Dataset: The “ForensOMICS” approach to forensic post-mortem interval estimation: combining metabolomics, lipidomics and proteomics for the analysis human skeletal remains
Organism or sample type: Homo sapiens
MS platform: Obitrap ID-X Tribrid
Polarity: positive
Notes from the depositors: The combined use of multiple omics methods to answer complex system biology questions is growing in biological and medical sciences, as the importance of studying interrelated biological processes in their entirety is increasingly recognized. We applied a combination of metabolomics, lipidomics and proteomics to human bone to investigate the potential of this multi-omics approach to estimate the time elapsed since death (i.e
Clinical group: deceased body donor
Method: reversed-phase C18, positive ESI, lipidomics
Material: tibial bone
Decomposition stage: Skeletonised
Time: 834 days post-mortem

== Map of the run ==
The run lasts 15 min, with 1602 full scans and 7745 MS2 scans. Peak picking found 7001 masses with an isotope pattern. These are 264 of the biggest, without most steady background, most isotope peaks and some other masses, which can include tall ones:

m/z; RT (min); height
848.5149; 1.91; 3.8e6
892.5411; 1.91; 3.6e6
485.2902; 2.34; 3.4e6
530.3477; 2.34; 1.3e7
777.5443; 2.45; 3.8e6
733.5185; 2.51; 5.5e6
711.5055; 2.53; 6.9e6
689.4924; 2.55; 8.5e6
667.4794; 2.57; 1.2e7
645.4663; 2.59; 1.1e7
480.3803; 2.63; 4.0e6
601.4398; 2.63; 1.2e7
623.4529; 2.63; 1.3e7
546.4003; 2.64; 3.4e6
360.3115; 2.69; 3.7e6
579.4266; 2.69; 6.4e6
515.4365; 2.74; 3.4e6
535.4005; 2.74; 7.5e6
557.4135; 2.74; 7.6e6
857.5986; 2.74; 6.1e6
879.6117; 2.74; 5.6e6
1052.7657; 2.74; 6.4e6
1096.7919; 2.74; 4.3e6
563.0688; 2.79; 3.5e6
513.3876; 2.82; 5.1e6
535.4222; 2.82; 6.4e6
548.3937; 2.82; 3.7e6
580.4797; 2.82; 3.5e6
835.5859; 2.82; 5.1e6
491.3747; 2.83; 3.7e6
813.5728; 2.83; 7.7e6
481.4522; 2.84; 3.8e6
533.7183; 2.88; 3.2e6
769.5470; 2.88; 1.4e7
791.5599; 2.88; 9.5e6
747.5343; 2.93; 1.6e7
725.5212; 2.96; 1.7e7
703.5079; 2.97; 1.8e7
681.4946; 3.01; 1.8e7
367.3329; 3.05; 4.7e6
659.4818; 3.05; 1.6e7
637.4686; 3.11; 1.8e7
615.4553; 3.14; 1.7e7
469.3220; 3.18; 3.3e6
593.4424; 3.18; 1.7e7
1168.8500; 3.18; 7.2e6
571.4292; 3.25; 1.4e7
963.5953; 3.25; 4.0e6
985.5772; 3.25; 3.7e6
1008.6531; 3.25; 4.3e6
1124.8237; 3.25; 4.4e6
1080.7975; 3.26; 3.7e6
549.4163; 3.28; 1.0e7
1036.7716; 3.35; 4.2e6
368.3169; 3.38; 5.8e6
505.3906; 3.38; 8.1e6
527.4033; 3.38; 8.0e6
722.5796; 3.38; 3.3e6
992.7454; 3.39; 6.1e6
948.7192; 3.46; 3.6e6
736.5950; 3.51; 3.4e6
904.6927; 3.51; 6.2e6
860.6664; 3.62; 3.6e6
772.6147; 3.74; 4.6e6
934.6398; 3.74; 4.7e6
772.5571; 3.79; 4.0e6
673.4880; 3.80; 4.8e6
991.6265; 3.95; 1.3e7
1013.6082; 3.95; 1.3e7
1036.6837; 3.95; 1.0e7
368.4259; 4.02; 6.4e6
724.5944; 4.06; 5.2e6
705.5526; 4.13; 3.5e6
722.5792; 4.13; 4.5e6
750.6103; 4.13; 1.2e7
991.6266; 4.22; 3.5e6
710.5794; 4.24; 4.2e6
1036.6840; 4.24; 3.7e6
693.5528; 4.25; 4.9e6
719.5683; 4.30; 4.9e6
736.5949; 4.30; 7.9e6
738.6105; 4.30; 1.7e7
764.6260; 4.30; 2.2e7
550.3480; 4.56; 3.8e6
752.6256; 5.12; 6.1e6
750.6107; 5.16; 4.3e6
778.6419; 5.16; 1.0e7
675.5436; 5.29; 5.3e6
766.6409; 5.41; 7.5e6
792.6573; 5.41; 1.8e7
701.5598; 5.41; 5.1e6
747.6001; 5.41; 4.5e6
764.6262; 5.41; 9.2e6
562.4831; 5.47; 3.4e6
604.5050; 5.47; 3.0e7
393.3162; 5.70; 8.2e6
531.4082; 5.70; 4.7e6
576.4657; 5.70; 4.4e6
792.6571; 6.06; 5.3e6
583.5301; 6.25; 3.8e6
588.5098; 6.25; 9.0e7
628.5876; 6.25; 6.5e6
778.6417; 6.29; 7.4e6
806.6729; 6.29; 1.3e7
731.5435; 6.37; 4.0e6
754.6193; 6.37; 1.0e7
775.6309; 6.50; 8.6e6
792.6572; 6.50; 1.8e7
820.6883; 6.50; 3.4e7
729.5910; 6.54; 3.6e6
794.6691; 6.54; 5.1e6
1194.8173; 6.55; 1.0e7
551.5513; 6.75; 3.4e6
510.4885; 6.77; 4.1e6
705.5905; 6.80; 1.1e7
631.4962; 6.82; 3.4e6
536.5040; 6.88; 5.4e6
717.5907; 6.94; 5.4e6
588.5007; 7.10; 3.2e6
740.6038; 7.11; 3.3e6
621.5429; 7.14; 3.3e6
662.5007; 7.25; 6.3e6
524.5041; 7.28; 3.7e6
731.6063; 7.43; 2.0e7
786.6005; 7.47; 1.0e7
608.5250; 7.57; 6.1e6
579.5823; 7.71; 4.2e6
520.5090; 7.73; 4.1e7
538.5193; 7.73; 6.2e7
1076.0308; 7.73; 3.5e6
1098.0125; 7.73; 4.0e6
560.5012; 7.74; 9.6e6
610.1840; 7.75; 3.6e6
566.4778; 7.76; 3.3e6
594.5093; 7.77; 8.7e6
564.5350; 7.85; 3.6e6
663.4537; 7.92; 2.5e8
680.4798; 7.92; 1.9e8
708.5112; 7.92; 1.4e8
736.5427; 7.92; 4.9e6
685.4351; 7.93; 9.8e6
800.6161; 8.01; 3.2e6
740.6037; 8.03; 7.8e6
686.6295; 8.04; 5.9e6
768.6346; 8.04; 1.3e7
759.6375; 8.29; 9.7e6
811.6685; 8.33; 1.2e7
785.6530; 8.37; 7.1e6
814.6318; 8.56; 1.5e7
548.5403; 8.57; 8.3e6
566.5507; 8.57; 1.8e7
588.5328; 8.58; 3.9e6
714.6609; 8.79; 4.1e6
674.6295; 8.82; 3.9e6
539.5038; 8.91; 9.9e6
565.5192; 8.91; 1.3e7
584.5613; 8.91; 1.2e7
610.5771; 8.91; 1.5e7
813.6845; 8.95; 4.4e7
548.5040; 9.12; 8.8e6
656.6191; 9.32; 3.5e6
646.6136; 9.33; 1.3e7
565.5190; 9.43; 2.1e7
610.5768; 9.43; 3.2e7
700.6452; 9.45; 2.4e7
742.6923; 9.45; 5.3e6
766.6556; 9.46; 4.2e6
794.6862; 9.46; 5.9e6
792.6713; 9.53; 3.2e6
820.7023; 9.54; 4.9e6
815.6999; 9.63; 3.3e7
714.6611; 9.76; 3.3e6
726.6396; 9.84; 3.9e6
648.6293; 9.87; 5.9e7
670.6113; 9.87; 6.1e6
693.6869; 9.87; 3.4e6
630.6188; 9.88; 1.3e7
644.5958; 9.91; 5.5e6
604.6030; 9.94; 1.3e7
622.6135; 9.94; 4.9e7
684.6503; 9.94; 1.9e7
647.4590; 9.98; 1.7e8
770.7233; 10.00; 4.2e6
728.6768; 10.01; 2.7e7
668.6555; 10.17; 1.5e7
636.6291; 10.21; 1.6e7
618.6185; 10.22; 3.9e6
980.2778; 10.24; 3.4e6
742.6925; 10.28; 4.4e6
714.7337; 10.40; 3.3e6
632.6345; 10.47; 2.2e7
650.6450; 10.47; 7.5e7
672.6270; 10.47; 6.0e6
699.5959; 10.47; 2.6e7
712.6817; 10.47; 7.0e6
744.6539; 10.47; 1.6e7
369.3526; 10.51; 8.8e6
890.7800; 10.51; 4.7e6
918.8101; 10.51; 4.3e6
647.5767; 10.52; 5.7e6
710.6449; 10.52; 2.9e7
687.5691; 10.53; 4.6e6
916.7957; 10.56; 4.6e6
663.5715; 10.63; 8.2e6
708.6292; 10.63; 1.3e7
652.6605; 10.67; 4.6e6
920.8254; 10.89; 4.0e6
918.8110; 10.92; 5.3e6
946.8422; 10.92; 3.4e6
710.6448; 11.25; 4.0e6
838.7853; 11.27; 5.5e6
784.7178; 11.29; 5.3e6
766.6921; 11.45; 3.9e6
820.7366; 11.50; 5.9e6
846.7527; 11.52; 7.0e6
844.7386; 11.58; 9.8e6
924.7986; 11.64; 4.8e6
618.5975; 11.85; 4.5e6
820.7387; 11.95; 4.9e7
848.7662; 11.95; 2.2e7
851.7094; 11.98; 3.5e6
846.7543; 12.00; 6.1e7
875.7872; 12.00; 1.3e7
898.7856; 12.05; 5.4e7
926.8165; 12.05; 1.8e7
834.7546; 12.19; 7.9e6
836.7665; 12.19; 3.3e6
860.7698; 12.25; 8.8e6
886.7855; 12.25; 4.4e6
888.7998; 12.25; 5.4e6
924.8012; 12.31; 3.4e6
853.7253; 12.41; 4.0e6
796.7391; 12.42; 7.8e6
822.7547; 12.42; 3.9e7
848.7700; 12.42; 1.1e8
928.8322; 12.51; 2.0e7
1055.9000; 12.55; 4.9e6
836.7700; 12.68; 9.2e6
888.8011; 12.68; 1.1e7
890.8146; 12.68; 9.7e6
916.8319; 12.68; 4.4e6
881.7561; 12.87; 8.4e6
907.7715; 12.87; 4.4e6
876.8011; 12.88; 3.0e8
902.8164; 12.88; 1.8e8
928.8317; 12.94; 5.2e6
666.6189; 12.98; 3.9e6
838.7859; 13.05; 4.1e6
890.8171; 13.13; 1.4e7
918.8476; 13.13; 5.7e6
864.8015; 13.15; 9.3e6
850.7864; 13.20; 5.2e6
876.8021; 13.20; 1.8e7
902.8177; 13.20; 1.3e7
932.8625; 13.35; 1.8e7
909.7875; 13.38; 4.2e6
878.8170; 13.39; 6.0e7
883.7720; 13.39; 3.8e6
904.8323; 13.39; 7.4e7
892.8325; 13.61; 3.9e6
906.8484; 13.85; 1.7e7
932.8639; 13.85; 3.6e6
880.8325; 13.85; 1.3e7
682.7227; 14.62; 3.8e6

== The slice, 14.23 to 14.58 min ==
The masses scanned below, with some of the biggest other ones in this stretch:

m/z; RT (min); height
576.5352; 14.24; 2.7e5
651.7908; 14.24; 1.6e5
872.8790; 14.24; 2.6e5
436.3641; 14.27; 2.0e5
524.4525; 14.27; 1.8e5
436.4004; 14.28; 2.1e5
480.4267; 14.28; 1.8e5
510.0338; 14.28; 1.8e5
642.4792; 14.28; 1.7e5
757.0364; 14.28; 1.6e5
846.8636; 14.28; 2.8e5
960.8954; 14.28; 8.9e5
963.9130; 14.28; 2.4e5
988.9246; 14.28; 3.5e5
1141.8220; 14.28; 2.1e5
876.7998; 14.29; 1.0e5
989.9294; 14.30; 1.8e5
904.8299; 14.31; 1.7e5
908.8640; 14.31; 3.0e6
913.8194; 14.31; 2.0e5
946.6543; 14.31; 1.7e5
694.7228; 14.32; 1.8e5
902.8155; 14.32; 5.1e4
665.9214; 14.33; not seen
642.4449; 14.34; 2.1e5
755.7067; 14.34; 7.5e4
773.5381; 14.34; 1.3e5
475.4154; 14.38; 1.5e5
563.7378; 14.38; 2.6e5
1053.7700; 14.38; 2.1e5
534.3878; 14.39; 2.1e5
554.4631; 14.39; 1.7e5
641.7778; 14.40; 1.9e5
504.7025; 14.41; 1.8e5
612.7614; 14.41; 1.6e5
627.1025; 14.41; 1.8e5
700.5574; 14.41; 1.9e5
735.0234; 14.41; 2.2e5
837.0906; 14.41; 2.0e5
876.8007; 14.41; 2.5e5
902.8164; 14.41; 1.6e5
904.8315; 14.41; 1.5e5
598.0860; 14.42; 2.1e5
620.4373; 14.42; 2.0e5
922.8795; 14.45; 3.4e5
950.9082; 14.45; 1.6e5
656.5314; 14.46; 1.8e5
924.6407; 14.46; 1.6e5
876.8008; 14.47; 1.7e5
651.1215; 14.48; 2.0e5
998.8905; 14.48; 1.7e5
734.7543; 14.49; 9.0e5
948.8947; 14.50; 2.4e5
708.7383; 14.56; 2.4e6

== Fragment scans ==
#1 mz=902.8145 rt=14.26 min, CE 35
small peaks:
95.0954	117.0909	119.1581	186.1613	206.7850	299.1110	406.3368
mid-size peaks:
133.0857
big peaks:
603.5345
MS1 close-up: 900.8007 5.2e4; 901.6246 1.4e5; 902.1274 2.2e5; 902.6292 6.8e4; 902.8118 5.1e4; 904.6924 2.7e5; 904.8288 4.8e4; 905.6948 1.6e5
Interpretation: Ion formula probably C57H108NO6+. The spectrum may be mixed.
Annotated peaks:
m/z 603.5345 C39H71O4+
m/z 117.0909 C6H13O2+

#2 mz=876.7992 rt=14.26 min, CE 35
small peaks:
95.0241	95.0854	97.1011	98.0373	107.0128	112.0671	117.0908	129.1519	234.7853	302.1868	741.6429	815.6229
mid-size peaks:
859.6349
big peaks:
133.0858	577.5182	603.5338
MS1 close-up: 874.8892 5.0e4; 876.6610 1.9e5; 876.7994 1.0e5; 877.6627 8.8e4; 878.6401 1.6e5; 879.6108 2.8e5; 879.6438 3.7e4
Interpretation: Ion formula probably C55H106NO6+. The spectrum may be mixed.
Annotated peaks:
m/z 603.5338 C39H71O4+
m/z 577.5182 C37H69O4+
m/z 302.1868 C19H26O3+•
m/z 117.0908 C6H13O2+
m/z 97.1011 C7H13+
m/z 95.0854 C7H11+

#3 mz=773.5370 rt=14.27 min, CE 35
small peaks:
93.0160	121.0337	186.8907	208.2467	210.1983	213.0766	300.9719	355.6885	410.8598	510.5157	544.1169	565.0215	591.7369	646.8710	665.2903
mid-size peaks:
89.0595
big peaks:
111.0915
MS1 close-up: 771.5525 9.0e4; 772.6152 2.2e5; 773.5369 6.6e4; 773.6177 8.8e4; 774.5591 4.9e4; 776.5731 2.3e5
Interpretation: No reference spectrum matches. Formula: undetermined. Fragments with one fitting formula: 111.0915 C6H11N2+, 89.0595 C4H9O2+. Often a marker: 89.0595 (polyethylene glycol unit); isomers are possible. The spectrum may be mixed.

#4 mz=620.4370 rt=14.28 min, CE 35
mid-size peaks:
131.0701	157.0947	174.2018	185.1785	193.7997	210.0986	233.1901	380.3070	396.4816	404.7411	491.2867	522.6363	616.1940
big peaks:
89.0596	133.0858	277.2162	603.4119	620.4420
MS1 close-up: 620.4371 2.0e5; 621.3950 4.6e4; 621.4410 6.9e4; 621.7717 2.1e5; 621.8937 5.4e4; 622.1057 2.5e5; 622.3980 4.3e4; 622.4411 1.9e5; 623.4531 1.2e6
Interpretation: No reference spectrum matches. Formula: undetermined. Fragments with one fitting formula: 131.0701 C6H11O3+, 89.0596 C4H9O2+. Often a marker: 89.0596 (polyethylene glycol unit); isomers are possible.

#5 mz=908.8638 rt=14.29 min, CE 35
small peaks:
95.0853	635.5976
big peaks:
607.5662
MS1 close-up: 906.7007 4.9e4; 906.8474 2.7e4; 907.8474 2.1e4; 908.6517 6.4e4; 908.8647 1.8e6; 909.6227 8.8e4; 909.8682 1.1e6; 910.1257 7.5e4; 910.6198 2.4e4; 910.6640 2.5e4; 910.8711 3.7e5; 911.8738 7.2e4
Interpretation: Level 3: TG 54:0 | C57H110O6 | [M+NH4]+. Only the total of carbons and double bonds is known.
Annotated peaks:
m/z 635.5976 C41H79O4+
m/z 607.5662 C39H75O4+
m/z 95.0853 C7H11+

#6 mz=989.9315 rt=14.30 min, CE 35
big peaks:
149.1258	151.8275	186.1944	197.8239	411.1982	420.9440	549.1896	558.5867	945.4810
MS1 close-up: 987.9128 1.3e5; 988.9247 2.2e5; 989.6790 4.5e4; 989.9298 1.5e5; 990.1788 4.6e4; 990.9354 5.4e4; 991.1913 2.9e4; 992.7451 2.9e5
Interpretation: Ion formula probably C63H122NO6+. The selected precursor is its M+1 isotope peak.

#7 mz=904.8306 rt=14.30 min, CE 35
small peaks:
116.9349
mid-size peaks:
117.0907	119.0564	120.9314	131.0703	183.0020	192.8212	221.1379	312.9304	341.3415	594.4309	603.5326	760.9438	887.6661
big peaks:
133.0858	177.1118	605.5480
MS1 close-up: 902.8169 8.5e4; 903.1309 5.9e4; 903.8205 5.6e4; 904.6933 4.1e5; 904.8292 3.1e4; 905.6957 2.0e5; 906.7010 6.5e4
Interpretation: Ion formula probably C57H110NO6+. The spectrum may be mixed.
Annotated peaks:
m/z 605.5480 C39H73O4+
m/z 603.5326 C39H71O4+
m/z 341.3415 C22H45O2+
m/z 131.0703 C6H11O3+
m/z 117.0907 C6H13O2+

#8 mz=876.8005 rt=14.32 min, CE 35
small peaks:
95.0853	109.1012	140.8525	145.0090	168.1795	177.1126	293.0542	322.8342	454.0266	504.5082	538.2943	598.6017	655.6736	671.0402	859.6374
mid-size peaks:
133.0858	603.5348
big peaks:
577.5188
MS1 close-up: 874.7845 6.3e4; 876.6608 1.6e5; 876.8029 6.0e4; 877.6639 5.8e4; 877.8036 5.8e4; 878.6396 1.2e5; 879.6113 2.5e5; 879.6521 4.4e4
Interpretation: Likely formula C55H102O6 ([M+NH4]+, ion C55H106NO6+). Likely class: Glycerolipids.
Annotated peaks:
m/z 655.6736 C46H87O+
m/z 603.5348 C39H71O4+
m/z 577.5188 C37H69O4+
m/z 109.1012 C8H13+
m/z 95.0853 C7H11+

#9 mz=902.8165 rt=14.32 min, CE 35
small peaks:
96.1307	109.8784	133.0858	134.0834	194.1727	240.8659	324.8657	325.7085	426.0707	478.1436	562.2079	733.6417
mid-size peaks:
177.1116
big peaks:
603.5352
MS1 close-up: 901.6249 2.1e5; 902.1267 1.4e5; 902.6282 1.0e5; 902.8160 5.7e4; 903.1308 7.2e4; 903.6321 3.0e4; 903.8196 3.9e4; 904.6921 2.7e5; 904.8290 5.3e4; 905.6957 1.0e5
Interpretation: Ion formula probably C57H108NO6+.
Annotated peaks:
m/z 603.5352 C39H71O4+

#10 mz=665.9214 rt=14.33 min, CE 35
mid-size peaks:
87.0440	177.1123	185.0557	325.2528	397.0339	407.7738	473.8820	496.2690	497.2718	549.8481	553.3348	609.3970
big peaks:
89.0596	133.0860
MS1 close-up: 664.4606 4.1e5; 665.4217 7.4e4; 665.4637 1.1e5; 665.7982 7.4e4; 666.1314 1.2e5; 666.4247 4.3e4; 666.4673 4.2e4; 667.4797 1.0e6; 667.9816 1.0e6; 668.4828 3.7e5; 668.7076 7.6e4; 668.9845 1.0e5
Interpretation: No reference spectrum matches. Formula: undetermined. Fragments with one fitting formula: 89.0596 C4H9O2+, 87.0440 C4H7O2+. Often a marker: 89.0596 (polyethylene glycol unit); isomers are possible.

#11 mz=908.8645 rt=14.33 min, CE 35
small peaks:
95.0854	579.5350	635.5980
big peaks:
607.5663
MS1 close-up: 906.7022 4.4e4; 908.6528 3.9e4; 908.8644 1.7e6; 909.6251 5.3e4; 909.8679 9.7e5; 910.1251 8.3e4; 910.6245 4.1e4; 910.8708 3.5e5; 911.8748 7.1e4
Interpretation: Lipid: TG 54:0 (C57H110O6, [M+NH4]+).
Annotated peaks:
m/z 635.5980 C41H79O4+
m/z 607.5663 C39H75O4+
m/z 579.5350 C37H71O4+
m/z 95.0854 C7H11+

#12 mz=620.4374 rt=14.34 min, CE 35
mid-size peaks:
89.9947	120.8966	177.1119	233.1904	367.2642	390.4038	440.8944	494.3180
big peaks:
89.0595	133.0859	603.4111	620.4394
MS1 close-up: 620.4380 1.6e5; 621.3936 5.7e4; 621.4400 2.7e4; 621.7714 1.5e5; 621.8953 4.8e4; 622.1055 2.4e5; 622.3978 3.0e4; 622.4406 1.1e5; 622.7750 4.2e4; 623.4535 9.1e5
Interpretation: Ion formula probably C32H62NO10+.
Annotated peaks:
m/z 620.4394 precursor
m/z 603.4111 C32H59O10+
m/z 233.1904 C16H25O+
m/z 177.1119 C8H17O4+
m/z 89.0595 C4H9O2+
Chance of each structure for C32H58O10 [M+NH4]+:
CCCCCCCCc1ccc(OCCOCCOCCOCCOCCOCCOCCOCCOCCO)cc1 (14%)
Igepal CA, CC(C)(C)CC(C)(C)c1ccc(OCCOCCOCCOCCOCCOCCOCCOCCOCCO)cc1 (4%)
other (82%)

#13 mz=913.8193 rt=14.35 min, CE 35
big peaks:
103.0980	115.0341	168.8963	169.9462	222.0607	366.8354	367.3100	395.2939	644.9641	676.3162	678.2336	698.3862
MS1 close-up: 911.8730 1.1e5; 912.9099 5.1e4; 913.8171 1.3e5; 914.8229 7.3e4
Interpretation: Comes out with scan 5, and together they fit one molecule, C57H110O6, as [M+NH4]+ there and [M+Na]+ here. Without that clue: Ion formula probably C59H109O6+. A better scan would help confirm this. Much of the strong signal is not assigned to this ion.

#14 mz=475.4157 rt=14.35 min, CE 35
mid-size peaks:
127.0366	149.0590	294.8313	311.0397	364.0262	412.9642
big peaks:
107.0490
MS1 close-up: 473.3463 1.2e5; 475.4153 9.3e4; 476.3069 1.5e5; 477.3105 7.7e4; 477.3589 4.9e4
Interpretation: [M+H]+ of C31H54O3; a weak lead is octadecyl 3-(3-tert-butyl-4-hydroxyphenyl)propanoate, CCCCCCCCCCCCCCCCCCOC(=O)CCc1ccc(O)c(C(C)(C)C)c1 or something close to it. A better scan would help confirm this.
Annotated peaks:
m/z 149.0590 C9H9O2+
m/z 107.0490 C7H7O+

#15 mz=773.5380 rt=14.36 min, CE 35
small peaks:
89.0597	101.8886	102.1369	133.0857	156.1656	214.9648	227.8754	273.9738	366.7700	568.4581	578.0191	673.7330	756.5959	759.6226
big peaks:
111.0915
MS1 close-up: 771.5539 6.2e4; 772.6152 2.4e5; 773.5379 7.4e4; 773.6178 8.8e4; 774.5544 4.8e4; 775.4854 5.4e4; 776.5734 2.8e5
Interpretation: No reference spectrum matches. Formula: undetermined. Fragments with one fitting formula: 111.0915 C6H11N2+, 89.0597 C4H9O2+. The spectrum may be mixed.

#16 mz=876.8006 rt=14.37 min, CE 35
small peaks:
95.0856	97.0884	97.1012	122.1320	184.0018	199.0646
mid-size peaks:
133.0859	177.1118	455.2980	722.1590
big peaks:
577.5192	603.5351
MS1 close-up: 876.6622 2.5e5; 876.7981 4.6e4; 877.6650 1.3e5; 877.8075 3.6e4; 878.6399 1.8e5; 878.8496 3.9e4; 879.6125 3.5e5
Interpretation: Likely formula C55H102O6 ([M+NH4]+, ion C55H106NO6+).
Annotated peaks:
m/z 603.5351 C39H71O4+
m/z 577.5192 C37H69O4+
m/z 97.1012 C7H13+
m/z 95.0856 C7H11+

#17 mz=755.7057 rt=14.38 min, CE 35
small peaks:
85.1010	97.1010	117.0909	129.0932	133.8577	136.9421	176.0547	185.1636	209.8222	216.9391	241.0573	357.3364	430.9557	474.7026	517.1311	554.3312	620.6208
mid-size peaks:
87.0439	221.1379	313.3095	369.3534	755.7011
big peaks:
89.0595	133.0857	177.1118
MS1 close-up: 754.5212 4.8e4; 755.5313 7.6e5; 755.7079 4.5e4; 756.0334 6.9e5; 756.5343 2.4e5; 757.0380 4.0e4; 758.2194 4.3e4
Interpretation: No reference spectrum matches. Formula: undetermined. Fragments with one fitting formula: 117.0909 C6H13O2+, 97.1010 C7H13+, 89.0595 C4H9O2+, 87.0439 C4H7O2+, 85.1010 C6H13+. Often a marker: 89.0595 (polyethylene glycol unit); isomers are possible. The spectrum may be mixed.

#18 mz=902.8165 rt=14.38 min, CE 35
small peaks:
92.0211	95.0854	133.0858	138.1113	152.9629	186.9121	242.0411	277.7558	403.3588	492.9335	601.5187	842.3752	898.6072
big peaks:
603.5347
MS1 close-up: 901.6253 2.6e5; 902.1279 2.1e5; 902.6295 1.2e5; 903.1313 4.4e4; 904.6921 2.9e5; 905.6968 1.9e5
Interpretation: Level 3: TG 54:3 | C57H104O6 | [M+NH4]+.
Annotated peaks:
m/z 603.5347 C39H71O4+
m/z 601.5187 C39H69O4+
m/z 95.0854 C7H11+

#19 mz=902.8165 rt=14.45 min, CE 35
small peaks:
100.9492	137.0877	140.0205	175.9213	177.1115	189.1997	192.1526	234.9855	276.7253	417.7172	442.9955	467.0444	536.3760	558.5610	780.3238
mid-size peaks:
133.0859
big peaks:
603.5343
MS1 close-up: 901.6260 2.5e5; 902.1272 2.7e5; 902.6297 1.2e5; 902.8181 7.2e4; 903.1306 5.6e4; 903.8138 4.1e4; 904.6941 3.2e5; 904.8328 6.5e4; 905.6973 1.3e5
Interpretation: Ion formula probably C57H108NO6+.
Annotated peaks:
m/z 603.5343 C39H71O4+
m/z 558.5610 C38H72NO+

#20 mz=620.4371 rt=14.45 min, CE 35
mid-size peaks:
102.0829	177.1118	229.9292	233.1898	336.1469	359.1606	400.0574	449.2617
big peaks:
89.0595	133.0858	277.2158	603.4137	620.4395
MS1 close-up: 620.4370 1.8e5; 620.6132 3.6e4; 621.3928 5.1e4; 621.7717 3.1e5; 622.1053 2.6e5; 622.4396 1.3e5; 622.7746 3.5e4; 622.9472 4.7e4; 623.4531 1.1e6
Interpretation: Ion formula C32H62NO10+; adduct and structure open.
Annotated peaks:
m/z 620.4395 precursor
m/z 277.2158 C18H29O2+
m/z 233.1898 C16H25O+
m/z 177.1118 C8H17O4+
m/z 89.0595 C4H9O2+

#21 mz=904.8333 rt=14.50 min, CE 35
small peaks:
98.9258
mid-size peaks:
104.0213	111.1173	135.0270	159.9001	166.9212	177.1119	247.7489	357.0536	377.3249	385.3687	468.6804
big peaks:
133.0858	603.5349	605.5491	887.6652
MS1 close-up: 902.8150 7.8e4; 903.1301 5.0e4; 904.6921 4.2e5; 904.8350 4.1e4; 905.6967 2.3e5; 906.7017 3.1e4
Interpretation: Likely formula C57H106O6 ([M+NH4]+, ion C57H110NO6+).
Annotated peaks:
m/z 605.5491 C39H73O4+
m/z 603.5349 C39H71O4+
m/z 385.3687 C24H49O3+
m/z 377.3249 C21H45O5+
m/z 111.1173 C8H15+

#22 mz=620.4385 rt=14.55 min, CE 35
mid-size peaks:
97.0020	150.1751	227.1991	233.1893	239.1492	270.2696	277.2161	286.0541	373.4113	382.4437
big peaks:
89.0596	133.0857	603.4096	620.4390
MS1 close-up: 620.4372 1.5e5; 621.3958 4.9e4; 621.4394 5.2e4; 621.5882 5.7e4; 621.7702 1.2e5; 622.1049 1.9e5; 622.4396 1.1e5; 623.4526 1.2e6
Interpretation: Likely formula C32H58O10 ([M+NH4]+, ion C32H62NO10+).
Annotated peaks:
m/z 620.4390 precursor
m/z 603.4096 C32H59O10+
m/z 277.2161 C18H29O2+
m/z 239.1492 C10H23O6+
m/z 233.1893 C16H25O+
m/z 89.0596 C4H9O2+
Chance of each structure for C32H58O10 [M+NH4]+:
Igepal CA, CC(C)(C)CC(C)(C)c1ccc(OCCOCCOCCOCCOCCOCCOCCOCCOCCO)cc1 (29%)
CCCCCCCCc1ccc(OCCOCCOCCOCCOCCOCCOCCOCCOCCO)cc1 (17%)
CCCCCCCCc1ccccc1OCCOCCOCCOCCOCCOCCOCCOCCOCCO (3%)
other (51%)

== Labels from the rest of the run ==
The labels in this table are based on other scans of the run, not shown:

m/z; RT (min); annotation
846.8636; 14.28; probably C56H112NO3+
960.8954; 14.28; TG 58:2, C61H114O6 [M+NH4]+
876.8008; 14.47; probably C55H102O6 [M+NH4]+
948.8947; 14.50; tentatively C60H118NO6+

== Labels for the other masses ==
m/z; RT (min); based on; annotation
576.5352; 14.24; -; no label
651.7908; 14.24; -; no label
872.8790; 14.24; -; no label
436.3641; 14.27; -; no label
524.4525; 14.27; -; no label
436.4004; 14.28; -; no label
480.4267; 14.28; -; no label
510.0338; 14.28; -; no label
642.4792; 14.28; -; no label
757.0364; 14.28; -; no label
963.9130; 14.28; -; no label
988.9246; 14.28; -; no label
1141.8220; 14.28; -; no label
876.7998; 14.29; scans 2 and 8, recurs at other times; probably C55H102O6 [M+NH4]+ (perhaps background, or a peak's tail)
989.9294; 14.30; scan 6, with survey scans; probably an isotope peak of 988.9246
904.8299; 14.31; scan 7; tentatively C57H110NO6+ (the spectrum may be mixed)
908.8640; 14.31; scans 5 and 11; TG 54:0, C57H110O6 [M+NH4]+
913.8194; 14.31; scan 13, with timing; tentatively C59H109O6+ (the spectrum may be mixed), though it may just be [M+Na]+ of the molecule that gives 908.8640 (TG 54:0)
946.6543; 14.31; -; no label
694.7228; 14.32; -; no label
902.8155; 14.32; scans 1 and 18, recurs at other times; TG 54:3, C57H104O6 [M+NH4]+ (perhaps background, or a peak's tail)
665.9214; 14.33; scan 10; no label
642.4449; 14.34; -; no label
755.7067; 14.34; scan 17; no label
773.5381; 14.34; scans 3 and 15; no label
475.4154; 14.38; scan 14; tentatively octadecyl 3-(3-tert-butyl-4-hydroxyphenyl)propanoate or an isomer, C31H54O3 [M+H]+, usually a lab contaminant
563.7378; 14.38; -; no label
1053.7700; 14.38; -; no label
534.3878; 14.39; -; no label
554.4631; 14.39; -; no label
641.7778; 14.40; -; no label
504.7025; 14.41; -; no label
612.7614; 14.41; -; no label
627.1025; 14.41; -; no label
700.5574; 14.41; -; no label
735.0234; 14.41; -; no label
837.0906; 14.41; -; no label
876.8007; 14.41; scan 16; probably C55H102O6 [M+NH4]+
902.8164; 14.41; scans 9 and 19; tentatively C57H108NO6+
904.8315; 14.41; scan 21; probably C57H106O6 [M+NH4]+
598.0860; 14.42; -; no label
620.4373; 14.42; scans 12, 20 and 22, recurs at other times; probably C32H58O10 [M+NH4]+ (perhaps background, or a peak's tail)
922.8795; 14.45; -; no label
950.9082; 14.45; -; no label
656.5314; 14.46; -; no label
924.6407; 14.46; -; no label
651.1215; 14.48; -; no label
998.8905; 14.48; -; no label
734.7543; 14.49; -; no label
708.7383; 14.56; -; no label